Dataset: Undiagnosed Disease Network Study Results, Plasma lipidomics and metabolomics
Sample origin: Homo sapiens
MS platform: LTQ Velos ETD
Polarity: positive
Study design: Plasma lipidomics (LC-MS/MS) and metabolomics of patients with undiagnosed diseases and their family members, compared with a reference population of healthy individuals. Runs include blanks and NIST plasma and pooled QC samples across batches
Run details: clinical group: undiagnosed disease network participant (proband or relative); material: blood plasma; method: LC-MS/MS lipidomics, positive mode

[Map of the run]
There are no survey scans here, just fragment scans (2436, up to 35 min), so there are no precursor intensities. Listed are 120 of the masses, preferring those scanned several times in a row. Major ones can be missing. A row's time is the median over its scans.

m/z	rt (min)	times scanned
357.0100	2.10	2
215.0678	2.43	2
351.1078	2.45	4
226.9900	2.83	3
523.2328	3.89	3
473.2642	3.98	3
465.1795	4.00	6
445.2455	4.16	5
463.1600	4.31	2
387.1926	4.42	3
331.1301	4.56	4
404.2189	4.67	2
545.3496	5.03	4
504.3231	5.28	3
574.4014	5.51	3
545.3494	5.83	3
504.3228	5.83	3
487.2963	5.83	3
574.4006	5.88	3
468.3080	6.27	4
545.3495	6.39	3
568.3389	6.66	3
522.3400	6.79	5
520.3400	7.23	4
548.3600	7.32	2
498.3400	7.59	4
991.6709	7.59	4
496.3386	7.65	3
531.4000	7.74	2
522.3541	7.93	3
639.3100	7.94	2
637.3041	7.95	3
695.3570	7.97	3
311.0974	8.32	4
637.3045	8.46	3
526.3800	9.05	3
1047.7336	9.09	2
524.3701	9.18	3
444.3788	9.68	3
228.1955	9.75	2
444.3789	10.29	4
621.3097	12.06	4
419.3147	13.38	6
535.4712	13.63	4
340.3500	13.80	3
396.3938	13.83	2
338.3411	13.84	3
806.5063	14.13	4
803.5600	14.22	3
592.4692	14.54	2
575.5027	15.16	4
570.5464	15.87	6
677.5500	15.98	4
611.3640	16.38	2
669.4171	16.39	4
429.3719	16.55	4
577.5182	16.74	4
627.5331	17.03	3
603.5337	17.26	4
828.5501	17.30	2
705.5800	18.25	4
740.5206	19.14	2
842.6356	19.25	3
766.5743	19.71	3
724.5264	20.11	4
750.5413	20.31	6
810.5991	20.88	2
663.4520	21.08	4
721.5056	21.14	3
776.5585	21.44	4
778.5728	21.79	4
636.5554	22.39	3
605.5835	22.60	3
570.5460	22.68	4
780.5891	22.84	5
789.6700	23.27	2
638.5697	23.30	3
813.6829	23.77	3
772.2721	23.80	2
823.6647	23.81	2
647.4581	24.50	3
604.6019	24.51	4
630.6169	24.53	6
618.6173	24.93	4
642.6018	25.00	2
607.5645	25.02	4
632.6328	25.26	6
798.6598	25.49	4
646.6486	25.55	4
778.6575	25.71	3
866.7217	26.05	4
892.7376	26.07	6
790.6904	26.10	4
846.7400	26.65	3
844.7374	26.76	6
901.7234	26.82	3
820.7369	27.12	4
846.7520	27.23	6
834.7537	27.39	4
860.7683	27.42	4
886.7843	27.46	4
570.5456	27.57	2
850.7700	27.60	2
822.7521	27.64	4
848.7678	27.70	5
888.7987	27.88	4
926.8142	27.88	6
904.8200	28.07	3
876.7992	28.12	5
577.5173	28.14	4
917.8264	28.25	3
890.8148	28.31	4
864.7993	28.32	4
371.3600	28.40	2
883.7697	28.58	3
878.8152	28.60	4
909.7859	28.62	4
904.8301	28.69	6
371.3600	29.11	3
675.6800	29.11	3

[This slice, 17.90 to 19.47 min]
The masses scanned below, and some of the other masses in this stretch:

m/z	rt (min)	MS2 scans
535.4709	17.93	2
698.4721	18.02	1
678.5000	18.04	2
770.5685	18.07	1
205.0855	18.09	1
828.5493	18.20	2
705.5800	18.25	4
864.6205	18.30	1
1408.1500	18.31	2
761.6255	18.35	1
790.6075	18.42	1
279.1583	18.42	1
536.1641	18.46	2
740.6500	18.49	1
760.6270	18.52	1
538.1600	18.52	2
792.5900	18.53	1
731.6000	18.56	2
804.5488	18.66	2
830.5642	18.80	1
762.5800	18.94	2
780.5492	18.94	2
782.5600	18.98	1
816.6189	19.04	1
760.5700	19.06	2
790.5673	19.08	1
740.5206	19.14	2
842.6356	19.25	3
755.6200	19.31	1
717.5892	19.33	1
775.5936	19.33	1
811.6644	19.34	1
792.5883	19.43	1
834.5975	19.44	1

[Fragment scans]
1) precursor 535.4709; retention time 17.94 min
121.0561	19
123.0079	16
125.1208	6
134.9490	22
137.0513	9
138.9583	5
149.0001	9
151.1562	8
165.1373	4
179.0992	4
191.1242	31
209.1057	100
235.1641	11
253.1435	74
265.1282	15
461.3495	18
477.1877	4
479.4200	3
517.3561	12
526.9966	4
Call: The ion is C34H63O4+. A better scan would help confirm this. Much of the strong signal is not assigned to this ion.

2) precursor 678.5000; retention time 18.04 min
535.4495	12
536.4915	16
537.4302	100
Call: Likely inorganic or metal-containing ion. A better scan would help confirm this. (p = 0.78)

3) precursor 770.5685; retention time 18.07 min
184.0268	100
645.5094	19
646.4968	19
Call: Tentative composition C43H81NO8P+. A better scan would help confirm this.

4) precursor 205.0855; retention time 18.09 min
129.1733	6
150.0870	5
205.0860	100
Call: Tentative composition C12H13O3+. A better scan would help confirm this.

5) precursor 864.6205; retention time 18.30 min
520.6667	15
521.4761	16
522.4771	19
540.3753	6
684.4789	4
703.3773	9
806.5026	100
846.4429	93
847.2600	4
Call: Tentative composition C46H88NO13+. The selected precursor is its M+2 isotope peak.

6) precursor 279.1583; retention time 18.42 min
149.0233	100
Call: Likely formula C16H22O4 ([M+H]+, ion C16H23O4+). (p = 0.77). Likely class: Benzene and substituted derivatives.
Annotated peaks:
149.0233 C8H5O3+
Candidates for C16H22O4 [M+H]+, with the chance of each:
Dibutyl phthalate, CCCCOC(=O)c1ccccc1C(=O)OCCCC, p=0.27
Diisobutyl phthalate, CC(C)COC(=O)c1ccccc1C(=O)OCC(C)C, p=0.08
Octyl hydrogen phthalate, CCCCCCCCOC(=O)c1ccccc1C(=O)O, p=0.07
not listed, p=0.58

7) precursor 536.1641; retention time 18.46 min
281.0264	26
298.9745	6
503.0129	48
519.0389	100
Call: Likely siloxane background ion. A better scan would help confirm this. (p = 0.93)

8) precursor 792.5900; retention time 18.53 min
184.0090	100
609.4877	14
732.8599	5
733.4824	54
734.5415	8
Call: Tentative composition C46H83NO7P+. A better scan would help confirm this.

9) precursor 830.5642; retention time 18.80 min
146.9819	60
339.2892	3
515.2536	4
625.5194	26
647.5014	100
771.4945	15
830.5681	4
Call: Likely formula C46H82NO8P ([M+Na]+, ion C46H82NNaO8P+). (p = 0.78). Likely class: Glycerophospholipids.
Annotated peaks:
146.9819 C2H5NaO4P+
625.5194 C41H69O4+
771.4945 C43H73NaO8P+ loss of C3H9N
830.5681 C46H82NNaO8P+ precursor

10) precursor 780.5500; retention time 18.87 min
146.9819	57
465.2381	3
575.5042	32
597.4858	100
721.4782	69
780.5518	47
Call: Likely formula C42H80NO8P ([M+Na]+, ion C42H80NNaO8P+). (p = 0.83). Likely class: Glycerophospholipids.
Annotated peaks:
146.9819 C2H5NaO4P+
575.5042 C37H67O4+
721.4782 C39H71NaO8P+ loss of C3H9N
780.5518 C42H80NNaO8P+ precursor

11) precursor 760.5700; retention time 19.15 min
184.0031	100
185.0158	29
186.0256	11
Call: Tentative composition C45H78NO8+.

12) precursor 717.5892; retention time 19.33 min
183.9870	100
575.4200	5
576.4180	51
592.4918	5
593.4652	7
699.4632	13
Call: Tentative composition C40H82N2O6P+. A better scan would help confirm this.

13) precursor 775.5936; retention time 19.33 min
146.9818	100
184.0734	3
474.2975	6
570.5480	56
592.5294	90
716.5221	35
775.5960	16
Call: Tentative composition C42H84N2O8P+. A better scan would help confirm this. (p = 0.80).
Annotated peaks:
474.2975 C24H45NO6P+
592.5294 C37H70NO4+
716.5221 C39H75NO8P+ loss of C3H9N
775.5960 C42H84N2O8P+ precursor

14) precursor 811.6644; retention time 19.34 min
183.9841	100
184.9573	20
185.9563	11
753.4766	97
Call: Tentative composition C47H92N2O6P+. A better scan would help confirm this. Much of the strong signal is not assigned to this ion.

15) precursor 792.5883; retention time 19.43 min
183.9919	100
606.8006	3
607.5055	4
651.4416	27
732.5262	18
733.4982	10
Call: Probably PC 38:4, C46H84NO8P, as [M+H-H2O]+. (p = 0.81).
Annotated peaks:
183.9919 C7H5O4P+•

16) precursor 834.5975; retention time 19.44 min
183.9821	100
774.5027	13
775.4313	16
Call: Tentative composition C48H85NO8P+. Much of the strong signal is not assigned to this ion.

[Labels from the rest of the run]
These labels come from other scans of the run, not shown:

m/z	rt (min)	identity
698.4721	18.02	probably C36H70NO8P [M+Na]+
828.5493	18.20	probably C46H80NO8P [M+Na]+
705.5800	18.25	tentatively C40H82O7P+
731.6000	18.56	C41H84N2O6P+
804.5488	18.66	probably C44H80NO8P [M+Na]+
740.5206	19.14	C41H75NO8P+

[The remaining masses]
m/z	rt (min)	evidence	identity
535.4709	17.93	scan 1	probably C34H63O4+ (the spectrum may be mixed)
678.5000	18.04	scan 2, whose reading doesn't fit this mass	unknown
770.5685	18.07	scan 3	tentatively C43H81NO8P+
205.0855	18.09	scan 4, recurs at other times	tentatively C12H13O3+ (perhaps background, or a peak's tail)
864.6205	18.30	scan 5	perhaps an isotope peak of C46H88NO13+
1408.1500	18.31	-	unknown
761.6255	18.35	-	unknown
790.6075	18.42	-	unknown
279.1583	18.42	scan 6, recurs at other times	probably C16H22O4 [M+H]+ (perhaps background, or a peak's tail)
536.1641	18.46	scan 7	probably a siloxane background ion
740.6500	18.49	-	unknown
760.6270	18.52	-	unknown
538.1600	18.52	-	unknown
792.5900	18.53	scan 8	tentatively C46H83NO7P+
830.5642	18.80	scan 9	probably C46H82NO8P [M+Na]+
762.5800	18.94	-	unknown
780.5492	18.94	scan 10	probably C42H80NO8P [M+Na]+
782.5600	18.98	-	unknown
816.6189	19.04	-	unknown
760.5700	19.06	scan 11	tentatively C45H78NO8+
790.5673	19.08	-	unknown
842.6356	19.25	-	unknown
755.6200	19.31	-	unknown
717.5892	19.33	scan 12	tentatively C40H82N2O6P+
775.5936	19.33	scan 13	tentatively C42H84N2O8P+
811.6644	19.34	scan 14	tentatively C47H92N2O6P+ (the spectrum may be mixed)
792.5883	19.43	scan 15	likely PC 38:4, C46H84NO8P [M+H-H2O]+
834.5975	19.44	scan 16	tentatively C48H85NO8P+ (the spectrum may be mixed)